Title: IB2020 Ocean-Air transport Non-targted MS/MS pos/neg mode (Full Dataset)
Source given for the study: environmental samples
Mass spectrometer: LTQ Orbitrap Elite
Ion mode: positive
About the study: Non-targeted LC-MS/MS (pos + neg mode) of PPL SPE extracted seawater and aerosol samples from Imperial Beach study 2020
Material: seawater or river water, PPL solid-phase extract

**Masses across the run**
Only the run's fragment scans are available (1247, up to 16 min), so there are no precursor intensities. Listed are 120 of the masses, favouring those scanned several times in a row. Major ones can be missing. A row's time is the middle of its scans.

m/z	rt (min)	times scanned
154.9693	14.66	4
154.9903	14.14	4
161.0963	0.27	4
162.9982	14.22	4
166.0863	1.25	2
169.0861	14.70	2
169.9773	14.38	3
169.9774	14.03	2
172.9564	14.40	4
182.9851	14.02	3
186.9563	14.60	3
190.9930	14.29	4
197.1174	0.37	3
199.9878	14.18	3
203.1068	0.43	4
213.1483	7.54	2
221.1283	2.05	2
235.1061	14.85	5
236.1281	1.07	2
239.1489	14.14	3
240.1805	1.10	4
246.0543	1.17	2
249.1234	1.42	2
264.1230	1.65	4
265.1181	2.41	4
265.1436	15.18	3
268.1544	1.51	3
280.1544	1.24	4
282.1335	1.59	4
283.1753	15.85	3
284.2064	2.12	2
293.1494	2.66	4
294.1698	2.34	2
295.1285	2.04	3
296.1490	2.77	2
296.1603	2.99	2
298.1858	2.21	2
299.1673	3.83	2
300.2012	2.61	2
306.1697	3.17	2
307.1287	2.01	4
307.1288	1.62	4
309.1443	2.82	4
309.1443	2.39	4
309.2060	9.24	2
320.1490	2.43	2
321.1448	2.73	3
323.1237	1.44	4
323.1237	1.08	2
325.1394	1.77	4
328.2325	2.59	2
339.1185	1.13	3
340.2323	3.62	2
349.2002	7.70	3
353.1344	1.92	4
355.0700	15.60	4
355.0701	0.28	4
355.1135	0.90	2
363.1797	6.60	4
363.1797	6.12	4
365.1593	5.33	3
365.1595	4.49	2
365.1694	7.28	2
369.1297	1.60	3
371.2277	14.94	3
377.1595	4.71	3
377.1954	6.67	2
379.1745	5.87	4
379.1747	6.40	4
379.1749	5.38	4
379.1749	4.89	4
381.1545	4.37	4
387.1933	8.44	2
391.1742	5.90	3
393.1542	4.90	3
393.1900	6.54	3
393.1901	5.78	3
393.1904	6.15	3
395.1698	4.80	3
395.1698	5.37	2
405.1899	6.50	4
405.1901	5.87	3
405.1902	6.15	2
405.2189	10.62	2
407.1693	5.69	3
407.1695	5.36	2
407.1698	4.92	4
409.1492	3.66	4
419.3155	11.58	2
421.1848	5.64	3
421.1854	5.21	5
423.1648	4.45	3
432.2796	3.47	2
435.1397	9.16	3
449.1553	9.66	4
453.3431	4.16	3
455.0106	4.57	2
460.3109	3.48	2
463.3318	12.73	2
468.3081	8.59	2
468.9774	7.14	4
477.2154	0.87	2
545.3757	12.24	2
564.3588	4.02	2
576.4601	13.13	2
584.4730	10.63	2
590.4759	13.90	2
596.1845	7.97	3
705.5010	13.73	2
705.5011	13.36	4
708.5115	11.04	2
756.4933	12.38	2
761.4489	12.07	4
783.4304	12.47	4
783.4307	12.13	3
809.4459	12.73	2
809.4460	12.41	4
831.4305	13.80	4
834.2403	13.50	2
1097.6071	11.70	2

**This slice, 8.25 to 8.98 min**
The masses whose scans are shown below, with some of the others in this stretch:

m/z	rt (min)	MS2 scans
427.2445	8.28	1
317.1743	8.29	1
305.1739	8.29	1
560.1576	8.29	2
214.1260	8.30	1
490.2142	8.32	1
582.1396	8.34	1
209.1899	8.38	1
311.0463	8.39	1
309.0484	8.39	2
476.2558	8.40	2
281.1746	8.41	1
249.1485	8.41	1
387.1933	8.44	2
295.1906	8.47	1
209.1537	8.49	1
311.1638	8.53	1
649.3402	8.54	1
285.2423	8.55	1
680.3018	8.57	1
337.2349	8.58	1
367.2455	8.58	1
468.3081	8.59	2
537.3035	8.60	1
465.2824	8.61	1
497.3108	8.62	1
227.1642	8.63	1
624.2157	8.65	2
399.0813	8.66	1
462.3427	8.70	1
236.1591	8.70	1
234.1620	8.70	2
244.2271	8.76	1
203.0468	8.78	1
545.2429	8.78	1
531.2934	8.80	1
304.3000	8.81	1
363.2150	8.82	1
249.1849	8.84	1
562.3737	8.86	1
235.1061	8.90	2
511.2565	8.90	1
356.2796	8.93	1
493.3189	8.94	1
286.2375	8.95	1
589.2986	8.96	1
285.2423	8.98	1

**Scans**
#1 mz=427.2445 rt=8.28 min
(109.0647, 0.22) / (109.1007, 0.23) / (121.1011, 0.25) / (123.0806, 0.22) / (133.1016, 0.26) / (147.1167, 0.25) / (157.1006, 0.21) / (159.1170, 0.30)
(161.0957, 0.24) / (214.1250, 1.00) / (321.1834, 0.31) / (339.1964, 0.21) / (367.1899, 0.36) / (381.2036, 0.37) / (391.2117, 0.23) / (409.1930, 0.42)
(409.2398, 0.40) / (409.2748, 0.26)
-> [2M+H]+ of C11H19NOS, probably Octhilinone, CCCCCCCCn1sccc1=O. Another ion of the same compound would help confirm this. Estimated probability 0.87.
Peak formulas, by exact mass:
- 109.0647: C7H9O+
- 109.1007: C8H13+
- 121.1011: C9H13+
- 123.0806: C8H11O+
- 147.1167: C11H15+
- 157.1006: C12H13+
- 159.1170: C12H15+
- 161.0957: C11H13O+
- 214.1250: C11H20NOS+

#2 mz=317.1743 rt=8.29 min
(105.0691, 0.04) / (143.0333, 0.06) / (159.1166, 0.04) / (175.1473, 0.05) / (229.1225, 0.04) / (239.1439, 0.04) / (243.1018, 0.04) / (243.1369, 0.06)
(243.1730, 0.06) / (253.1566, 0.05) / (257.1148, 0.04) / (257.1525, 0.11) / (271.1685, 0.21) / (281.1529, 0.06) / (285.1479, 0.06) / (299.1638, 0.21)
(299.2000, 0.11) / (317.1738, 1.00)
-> Composition C19H25O4+; not identified further. Estimated probability 0.99.
Peak formulas, by exact mass:
- 105.0691: C8H9+
- 143.0333: C6H7O4+
- 159.1166: C12H15+
- 175.1473: C13H19+
- 243.1369: C16H19O2+ (loss of C3H6O2)
- 243.1730: C17H23O+ (loss of C2H2O3)
- 257.1525: C17H21O2+ (loss of C2H4O2)
- 271.1685: C18H23O2+ (loss of CH2O2)
- 281.1529: C19H21O2+ (loss of 2 H2O)
- 285.1479: C18H21O3+ (loss of CH4O)
- 299.1638: C19H23O3+ (loss of H2O)
- 317.1738: C19H25O4+ precursor

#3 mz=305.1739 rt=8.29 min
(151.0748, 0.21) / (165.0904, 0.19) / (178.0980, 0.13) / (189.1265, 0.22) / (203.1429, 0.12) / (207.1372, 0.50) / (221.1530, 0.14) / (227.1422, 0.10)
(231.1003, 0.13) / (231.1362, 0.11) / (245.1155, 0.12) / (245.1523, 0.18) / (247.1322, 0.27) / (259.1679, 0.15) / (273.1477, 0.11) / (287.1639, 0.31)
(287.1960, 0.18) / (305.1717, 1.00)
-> Composition C18H25O4+; not identified further. Estimated probability 1.00.
Peak formulas, by exact mass:
- 151.0748: C9H11O2+
- 165.0904: C10H13O2+
- 178.0980: C11H14O2+•
- 189.1265: C13H17O+
- 203.1429: C14H19O+
- 207.1372: C13H19O2+ (loss of C5H6O2)
- 221.1530: C14H21O2+ (loss of C4H4O2)
- 227.1422: C16H19O+ (loss of C2H6O3)
- 231.1003: C14H15O3+ (loss of C4H10O)
- 231.1362: C15H19O2+ (loss of C3H6O2)
- 245.1155: C15H17O3+ (loss of C3H8O)
- 245.1523: C16H21O2+ (loss of C2H4O2)
- 247.1322: C15H19O3+ (loss of C3H6O)
- 259.1679: C17H23O2+ (loss of CH2O2)
- 273.1477: C17H21O3+ (loss of CH4O)
- 287.1639: C18H23O3+ (loss of H2O)
- 305.1717: C18H25O4+ precursor

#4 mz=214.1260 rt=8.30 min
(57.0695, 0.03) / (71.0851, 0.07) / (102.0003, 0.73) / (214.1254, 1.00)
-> Comes out with scan 1, and together they fit one molecule, C11H19NOS, as [2M+H]+ there and [M+H]+ here. Best structure, with high confidence: Octhilinone, CCCCCCCCn1sccc1=O (C11H19NOS, [M+H]+). Estimated probability 0.97.
Peak formulas, by exact mass:
- 71.0851: C5H11+ (*CCCCC)
- 102.0003: C3H4NOS+
- 214.1254: C11H20NOS+ precursor
Structure candidates for C11H19NOS [M+H]+, most likely first:
- Octhilinone, CCCCCCCCn1sccc1=O: 97%
- something else: 3%

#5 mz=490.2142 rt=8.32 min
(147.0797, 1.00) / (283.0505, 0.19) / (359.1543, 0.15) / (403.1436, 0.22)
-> Candidate ion formulas, none certain: C29H33NO4P+, score 0.34.

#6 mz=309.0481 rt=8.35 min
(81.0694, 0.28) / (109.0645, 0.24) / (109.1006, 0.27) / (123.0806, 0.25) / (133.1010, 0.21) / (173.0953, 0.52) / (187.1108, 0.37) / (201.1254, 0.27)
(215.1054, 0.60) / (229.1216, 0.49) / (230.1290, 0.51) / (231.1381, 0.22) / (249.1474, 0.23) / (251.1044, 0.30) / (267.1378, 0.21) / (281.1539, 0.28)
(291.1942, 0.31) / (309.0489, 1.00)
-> Tentative composition C15H18BrO2+. A better scan would help confirm this. Estimated probability 0.77.
Peak formulas, by exact mass:
- 81.0694: C6H9+
- 109.0645: C7H9O+
- 109.1006: C8H13+
- 123.0806: C8H11O+
- 133.1010: C10H13+
- 173.0953: C12H13O+
- 187.1108: C13H15O+
- 215.1054: C14H15O2+ (loss of CH3Br)
- 229.1216: C15H17O2+ (loss of HBr)
- 230.1290: C15H18O2+•
- 309.0489: C15H18BrO2+ precursor

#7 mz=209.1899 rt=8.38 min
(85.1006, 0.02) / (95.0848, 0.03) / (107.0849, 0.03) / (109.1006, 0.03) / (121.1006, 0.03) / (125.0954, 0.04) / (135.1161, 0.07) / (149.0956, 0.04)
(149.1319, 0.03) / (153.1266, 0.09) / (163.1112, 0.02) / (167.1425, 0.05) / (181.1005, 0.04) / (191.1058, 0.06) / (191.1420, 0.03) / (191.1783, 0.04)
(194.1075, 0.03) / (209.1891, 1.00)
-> Composition C14H25O+; not identified further. Estimated probability 1.00.
Peak formulas, by exact mass:
- 85.1006: C6H13+
- 95.0848: C7H11+
- 107.0849: C8H11+
- 109.1006: C8H13+
- 121.1006: C9H13+ (loss of C5H12O)
- 125.0954: C8H13O+ (loss of C6H12)
- 135.1161: C10H15+ (loss of C4H10O)
- 149.1319: C11H17+ (loss of C3H8O)
- 153.1266: C10H17O+ (loss of C4H8)
- 167.1425: C11H19O+ (loss of C3H6)
- 191.1783: C14H23+ (loss of H2O)
- 209.1891: C14H25O+ precursor

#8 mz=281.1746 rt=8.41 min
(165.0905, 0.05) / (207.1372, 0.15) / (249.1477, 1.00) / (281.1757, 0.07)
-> Composition C16H25O4+; not identified further. Estimated probability 1.00.
Peak formulas, by exact mass:
- 165.0905: C10H13O2+
- 207.1372: C13H19O2+ (loss of C3H6O2)
- 249.1477: C15H21O3+ (loss of CH4O)
- 281.1757: C16H25O4+ precursor

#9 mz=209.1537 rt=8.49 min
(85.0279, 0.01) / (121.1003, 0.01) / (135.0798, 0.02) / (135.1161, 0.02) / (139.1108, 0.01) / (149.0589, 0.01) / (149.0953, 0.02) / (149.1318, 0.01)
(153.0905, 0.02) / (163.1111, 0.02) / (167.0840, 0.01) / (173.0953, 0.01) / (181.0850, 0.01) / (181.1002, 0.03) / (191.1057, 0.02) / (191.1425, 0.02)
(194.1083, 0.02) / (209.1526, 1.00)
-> Likely formula C13H20O2 ([M+H]+, ion C13H21O2+). Estimated probability 0.82.
Peak formulas, by exact mass:
- 85.0279: C4H5O2+
- 121.1003: C9H13+ (loss of C4H8O2)
- 135.0798: C9H11O+ (loss of C4H10O)
- 135.1161: C10H15+ (loss of C3H6O2)
- 139.1108: C9H15O+ (loss of C4H6O)
- 149.0953: C10H13O+ (loss of C3H8O)
- 149.1318: C11H17+ (loss of C2H4O2)
- 153.0905: C9H13O2+ (loss of C4H8)
- 163.1111: C11H15O+ (loss of C2H6O)
- 191.1425: C13H19O+ (loss of H2O)
- 209.1526: C13H21O2+ precursor

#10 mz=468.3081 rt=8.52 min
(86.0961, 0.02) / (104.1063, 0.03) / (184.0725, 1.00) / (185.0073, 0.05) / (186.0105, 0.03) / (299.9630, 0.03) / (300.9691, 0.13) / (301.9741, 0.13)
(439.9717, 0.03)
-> LPC 14:0, C22H46NO7P, [M+H]+; lysophosphatidylcholine by its class-specific fragments. The spectrum gives chain length, not branching or attachment site.
Peak formulas, by exact mass:
- 184.0725: C5H15NO4P+

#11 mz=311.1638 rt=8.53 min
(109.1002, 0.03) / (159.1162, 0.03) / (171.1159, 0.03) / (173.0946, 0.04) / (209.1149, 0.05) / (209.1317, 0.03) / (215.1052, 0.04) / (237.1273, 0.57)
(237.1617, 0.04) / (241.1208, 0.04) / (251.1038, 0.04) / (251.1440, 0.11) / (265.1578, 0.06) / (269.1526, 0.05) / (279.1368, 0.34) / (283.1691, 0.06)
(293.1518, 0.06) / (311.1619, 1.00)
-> Composition C20H23O3+; not identified further. Estimated probability 0.99.
Peak formulas, by exact mass:
- 109.1002: C8H13+
- 159.1162: C12H15+
- 171.1159: C13H15+
- 173.0946: C12H13O+
- 209.1317: C16H17+
- 215.1052: C14H15O2+ (loss of C6H8O)
- 237.1273: C17H17O+ (loss of C3H6O2)
- 237.1617: C18H21+ (loss of C2H2O3)
- 241.1208: C16H17O2+ (loss of C4H6O)
- 265.1578: C19H21O+ (loss of CH2O2)
- 269.1526: C18H21O2+ (loss of C2H2O)
- 279.1368: C19H19O2+ (loss of CH4O)
- 283.1691: C19H23O2+ (loss of CO)
- 293.1518: C20H21O2+ (loss of H2O)
- 311.1619: C20H23O3+ precursor

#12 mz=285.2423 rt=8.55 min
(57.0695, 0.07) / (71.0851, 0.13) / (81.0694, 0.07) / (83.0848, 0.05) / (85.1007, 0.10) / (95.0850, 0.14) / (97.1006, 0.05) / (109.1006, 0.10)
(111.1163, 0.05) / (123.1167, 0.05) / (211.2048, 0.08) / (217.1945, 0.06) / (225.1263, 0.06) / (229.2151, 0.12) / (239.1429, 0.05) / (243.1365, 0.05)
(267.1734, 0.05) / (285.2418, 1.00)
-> Composition C17H33O3+; not identified further. Estimated probability 1.00.
Peak formulas, by exact mass:
- 57.0695: C4H9+
- 71.0851: C5H11+
- 81.0694: C6H9+
- 83.0848: C6H11+
- 85.1007: C6H13+
- 95.0850: C7H11+
- 97.1006: C7H13+
- 109.1006: C8H13+
- 111.1163: C8H15+
- 123.1167: C9H15+
- 211.2048: C14H27O+ (loss of C3H6O2)
- 217.1945: C16H25+
- 229.2151: C14H29O2+ (loss of C3H4O)
- 285.2418: C17H33O3+ precursor

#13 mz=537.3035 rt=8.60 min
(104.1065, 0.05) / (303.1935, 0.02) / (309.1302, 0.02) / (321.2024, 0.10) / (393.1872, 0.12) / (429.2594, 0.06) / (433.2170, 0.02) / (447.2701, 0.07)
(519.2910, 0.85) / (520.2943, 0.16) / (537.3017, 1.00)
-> Likely formula C27H46O9 ([M+Na]+, ion C27H46NaO9+). Estimated probability 0.96.
Peak formulas, by exact mass:
- 321.2024: C17H30NaO4+
- 393.1872: C19H30NaO7+
- 429.2594: C24H38NaO5+
- 447.2701: C24H40NaO6+ (loss of C3H6O3)
- 519.2910: C27H44NaO8+ (loss of H2O)
- 537.3017: C27H46NaO9+ precursor

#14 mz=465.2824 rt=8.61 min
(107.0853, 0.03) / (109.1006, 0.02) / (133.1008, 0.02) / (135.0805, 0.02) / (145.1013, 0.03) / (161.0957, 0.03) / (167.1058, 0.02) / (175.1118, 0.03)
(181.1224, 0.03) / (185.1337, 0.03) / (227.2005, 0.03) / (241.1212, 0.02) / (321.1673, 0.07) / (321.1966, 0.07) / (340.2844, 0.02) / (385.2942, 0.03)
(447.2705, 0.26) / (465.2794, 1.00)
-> Tentative composition C24H42NaO7+. Estimated probability 0.60.
Peak formulas, by exact mass:
- 107.0853: C8H11+
- 109.1006: C8H13+
- 133.1008: C10H13+
- 135.0805: C9H11O+
- 145.1013: C11H13+
- 161.0957: C11H13O+
- 167.1058: C10H15O2+
- 175.1118: C12H15O+
- 181.1224: C11H17O2+
- 227.2005: C14H27O2+
- 241.1212: C16H17O2+
- 385.2942: C22H41O5+ (loss of C2HNaO2)
- 447.2705: C24H40NaO6+ (loss of H2O)
- 465.2794: C24H42NaO7+ precursor

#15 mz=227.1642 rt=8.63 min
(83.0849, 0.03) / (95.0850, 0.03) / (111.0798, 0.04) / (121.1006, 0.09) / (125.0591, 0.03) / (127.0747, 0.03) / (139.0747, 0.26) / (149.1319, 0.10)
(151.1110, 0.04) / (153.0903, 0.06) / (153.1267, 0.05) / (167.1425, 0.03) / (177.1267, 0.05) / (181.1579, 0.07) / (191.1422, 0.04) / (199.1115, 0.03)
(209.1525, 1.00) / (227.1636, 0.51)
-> Composition C13H23O3+; not identified further. Estimated probability 1.00.
Peak formulas, by exact mass:
- 111.0798: C7H11O+
- 121.1006: C9H13+
- 139.0747: C8H11O2+ (loss of C5H12O)
- 149.1319: C11H17+ (loss of C2H6O3)
- 153.0903: C9H13O2+ (loss of C4H10O)
- 153.1267: C10H17O+ (loss of C3H6O2)
- 177.1267: C12H17O+
- 181.1579: C12H21O+ (loss of CH2O2)
- 209.1525: C13H21O2+ (loss of H2O)
- 227.1636: C13H23O3+ precursor

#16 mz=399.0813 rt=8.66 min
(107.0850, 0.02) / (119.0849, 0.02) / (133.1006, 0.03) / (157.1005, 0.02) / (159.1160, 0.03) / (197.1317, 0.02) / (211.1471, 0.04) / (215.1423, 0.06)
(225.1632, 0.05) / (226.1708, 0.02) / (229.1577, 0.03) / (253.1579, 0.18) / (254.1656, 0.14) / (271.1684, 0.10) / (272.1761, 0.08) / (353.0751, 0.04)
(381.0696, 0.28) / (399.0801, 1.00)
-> Mass differences fit H2O to 381.0696, CH2O2 to 353.0751. Low-mass fragments fit 159.1160 C12H15+, 157.1005 C12H13+, 133.1006 C10H13+, 119.0849 C9H11+, 107.0850 C8H11+.

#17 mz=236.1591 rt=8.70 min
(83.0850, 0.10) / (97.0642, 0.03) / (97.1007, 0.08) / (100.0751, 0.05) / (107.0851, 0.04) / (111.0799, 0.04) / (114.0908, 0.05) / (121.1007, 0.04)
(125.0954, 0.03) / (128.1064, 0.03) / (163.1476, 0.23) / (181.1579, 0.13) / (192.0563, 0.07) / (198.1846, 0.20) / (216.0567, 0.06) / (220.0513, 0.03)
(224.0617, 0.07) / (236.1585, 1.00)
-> Tentative composition C12H25ClNO+. What was isolated is the M+2 isotope of that ion. Estimated probability 0.60.

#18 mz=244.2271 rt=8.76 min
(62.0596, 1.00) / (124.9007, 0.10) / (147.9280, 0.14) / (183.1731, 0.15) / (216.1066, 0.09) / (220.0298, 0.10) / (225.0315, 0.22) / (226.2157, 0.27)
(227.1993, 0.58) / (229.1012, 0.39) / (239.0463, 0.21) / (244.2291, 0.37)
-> Lipid: NAE 12:0 (C14H29NO2, [M+H]+).
Peak formulas, by exact mass:
- 62.0596: C2H8NO+
- 183.1731: C12H23O+ (loss of C2H7NO)
- 226.2157: C14H28NO+ (loss of H2O)
- 227.1993: C14H27O2+ (loss of NH3)

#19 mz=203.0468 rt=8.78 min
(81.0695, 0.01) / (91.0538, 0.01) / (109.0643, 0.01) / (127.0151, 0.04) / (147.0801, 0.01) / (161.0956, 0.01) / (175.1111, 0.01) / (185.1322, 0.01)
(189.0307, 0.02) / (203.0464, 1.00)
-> Tentative composition C8H12O4P+. Estimated probability 0.54.
Peak formulas, by exact mass:
- 81.0695: C6H9+
- 91.0538: C7H7+
- 109.0643: C7H9O+ (loss of CH3O3P)
- 127.0151: C2H8O4P+ (loss of C6H4)
- 189.0307: C7H10O4P+ (loss of CH2)
- 203.0464: C8H12O4P+ precursor
Structure candidates for C8H11O4P [M+H]+, most likely first:
- dimethyl phenyl phosphate, COP(=O)(OC)Oc1ccccc1: 47%
- something else: 53%

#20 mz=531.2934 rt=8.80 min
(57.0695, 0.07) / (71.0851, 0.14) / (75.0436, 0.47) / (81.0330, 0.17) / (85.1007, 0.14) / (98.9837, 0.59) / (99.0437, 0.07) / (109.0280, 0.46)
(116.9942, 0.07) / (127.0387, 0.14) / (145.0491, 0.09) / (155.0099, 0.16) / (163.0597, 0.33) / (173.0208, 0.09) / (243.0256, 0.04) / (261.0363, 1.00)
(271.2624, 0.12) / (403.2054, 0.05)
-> Likely the lipid LPI O-14:0 (C23H47O11P, [M+H]+). Estimated probability 0.75.
Peak formulas, by exact mass:
- 57.0695: C4H9+
- 71.0851: C5H11+
- 75.0436: C3H7O2+
- 81.0330: C5H5O+
- 85.1007: C6H13+
- 98.9837: H4O4P+
- 99.0437: C5H7O2+
- 109.0280: C6H5O2+
- 127.0387: C6H7O3+
- 145.0491: C6H9O4+
- 155.0099: C3H8O5P+
- 163.0597: C6H11O5+
- 173.0208: C3H10O6P+
- 261.0363: C6H14O9P+
- 271.2624: C17H35O2+

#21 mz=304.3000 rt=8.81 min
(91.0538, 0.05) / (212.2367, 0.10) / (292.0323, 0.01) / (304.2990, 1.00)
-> Composition C21H38N+; not identified further. Estimated probability 1.00. Class: Benzene and substituted derivatives.
Peak formulas, by exact mass:
- 91.0538: C7H7+
- 212.2367: C14H30N+ (loss of C7H8)
- 304.2990: C21H38N+ precursor

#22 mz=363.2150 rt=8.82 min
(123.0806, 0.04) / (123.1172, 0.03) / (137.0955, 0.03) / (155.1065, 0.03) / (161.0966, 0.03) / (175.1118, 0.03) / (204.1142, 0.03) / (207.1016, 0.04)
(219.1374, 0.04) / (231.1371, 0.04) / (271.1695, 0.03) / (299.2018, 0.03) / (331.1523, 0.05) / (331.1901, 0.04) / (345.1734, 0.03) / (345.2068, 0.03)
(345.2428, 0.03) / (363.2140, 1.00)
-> Tentative composition C19H32NaO5+. A better scan would help confirm this.

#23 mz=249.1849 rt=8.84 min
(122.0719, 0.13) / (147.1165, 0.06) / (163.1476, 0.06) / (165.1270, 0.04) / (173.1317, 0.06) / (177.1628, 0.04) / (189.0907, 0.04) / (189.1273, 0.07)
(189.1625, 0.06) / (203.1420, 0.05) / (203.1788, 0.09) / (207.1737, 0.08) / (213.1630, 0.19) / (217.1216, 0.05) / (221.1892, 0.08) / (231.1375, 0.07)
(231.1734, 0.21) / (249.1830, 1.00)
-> Composition C16H25O2+; not identified further. Estimated probability 1.00.
Peak formulas, by exact mass:
- 122.0719: C8H10O+•
- 147.1165: C11H15+
- 163.1476: C12H19+ (loss of C4H6O2)
- 165.1270: C11H17O+ (loss of C5H8O)
- 173.1317: C13H17+ (loss of C3H8O2)
- 177.1628: C13H21+ (loss of C3H4O2)
- 189.1273: C13H17O+ (loss of C3H8O)
- 189.1625: C14H21+ (loss of C2H4O2)
- 203.1420: C14H19O+ (loss of C2H6O)
- 203.1788: C15H23+ (loss of CH2O2)
- 207.1737: C14H23O+ (loss of C2H2O)
- 213.1630: C16H21+ (loss of 2 H2O)
- 221.1892: C15H25O+ (loss of CO)
- 231.1734: C16H23O+ (loss of H2O)
- 249.1830: C16H25O2+ precursor

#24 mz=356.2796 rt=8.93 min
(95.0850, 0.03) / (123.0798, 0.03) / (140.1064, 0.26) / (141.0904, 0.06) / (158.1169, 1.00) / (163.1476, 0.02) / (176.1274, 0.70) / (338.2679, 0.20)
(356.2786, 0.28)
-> Composition C20H38NO4+; not identified further. Estimated probability 1.00.
Peak formulas, by exact mass:
- 140.1064: C8H14NO+
- 141.0904: C8H13O2+
- 158.1169: C8H16NO2+
- 176.1274: C8H18NO3+
- 338.2679: C20H36NO3+ (loss of H2O)
- 356.2786: C20H38NO4+ precursor

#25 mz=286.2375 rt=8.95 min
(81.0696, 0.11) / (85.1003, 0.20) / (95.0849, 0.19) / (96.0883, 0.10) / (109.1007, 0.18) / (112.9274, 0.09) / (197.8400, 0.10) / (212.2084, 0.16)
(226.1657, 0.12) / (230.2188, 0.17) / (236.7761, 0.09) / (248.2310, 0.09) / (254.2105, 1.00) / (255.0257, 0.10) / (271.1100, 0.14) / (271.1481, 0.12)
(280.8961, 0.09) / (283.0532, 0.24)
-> Likely formula C16H31NO3 ([M+H]+, ion C16H32NO3+). Estimated probability 0.80.
Peak formulas, by exact mass:
- 81.0696: C6H9+
- 85.1003: C6H13+
- 95.0849: C7H11+
- 109.1007: C8H13+
- 254.2105: C15H28NO2+ (loss of CH4O)
Structure candidates for C16H31NO3 [M+H]+, most likely first:
- Gly-C14:0, CCCCCCCCCCCCCC(=O)NCC(=O)O: 7%
- methyl 6-(nonylamino)-6-oxohexanoate, CCCCCCCCCNC(=O)CCCCC(=O)OC: 5%
- something else: 88%

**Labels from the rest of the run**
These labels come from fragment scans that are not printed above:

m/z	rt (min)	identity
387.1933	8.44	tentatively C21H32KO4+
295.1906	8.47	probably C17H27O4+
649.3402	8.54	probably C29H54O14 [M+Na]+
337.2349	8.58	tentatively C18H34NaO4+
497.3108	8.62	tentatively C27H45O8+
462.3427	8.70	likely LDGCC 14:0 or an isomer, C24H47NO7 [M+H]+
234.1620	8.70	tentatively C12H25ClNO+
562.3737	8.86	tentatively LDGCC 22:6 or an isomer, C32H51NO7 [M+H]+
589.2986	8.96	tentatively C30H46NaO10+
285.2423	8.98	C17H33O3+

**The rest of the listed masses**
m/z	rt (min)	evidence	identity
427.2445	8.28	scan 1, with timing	probably [2M+H]+ of the molecule that gives 214.1260 (Octhilinone), usually a lab contaminant
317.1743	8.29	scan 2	C19H25O4+
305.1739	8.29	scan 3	C18H25O4+
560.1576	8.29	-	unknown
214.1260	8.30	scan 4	Octhilinone, C11H19NOS [M+H]+, usually a lab contaminant
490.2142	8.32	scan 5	unknown
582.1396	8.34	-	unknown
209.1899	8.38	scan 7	C14H25O+
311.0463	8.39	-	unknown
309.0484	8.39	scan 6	tentatively C15H18BrO2+
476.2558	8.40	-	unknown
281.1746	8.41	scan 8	C16H25O4+
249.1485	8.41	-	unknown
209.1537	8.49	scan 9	probably C13H20O2 [M+H]+
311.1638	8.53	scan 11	C20H23O3+
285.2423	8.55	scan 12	C17H33O3+
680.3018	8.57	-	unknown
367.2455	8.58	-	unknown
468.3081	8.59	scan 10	LPC 14:0, C22H46NO7P [M+H]+
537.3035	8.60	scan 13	probably C27H46O9 [M+Na]+
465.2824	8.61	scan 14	tentatively C24H42NaO7+
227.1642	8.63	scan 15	C13H23O3+
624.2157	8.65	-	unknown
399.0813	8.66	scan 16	unknown
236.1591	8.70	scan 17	perhaps an isotope peak of C12H25ClNO+
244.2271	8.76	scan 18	NAE 12:0, C14H29NO2 [M+H]+
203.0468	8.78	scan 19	tentatively C8H12O4P+
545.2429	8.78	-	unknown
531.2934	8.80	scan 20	likely LPI O-14:0, C23H47O11P [M+H]+
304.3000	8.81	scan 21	C21H38N+
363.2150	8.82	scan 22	tentatively C19H32NaO5+
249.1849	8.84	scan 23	C16H25O2+
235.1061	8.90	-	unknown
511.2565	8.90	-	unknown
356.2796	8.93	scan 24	C20H38NO4+
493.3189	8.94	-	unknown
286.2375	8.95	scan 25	probably C16H31NO3 [M+H]+

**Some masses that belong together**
- At 8.30 min, 2 masses probably come from one molecule, Octhilinone (C11H19NOS), usually a lab contaminant: 214.1260 [M+H]+ and 427.2445 [2M+H]+.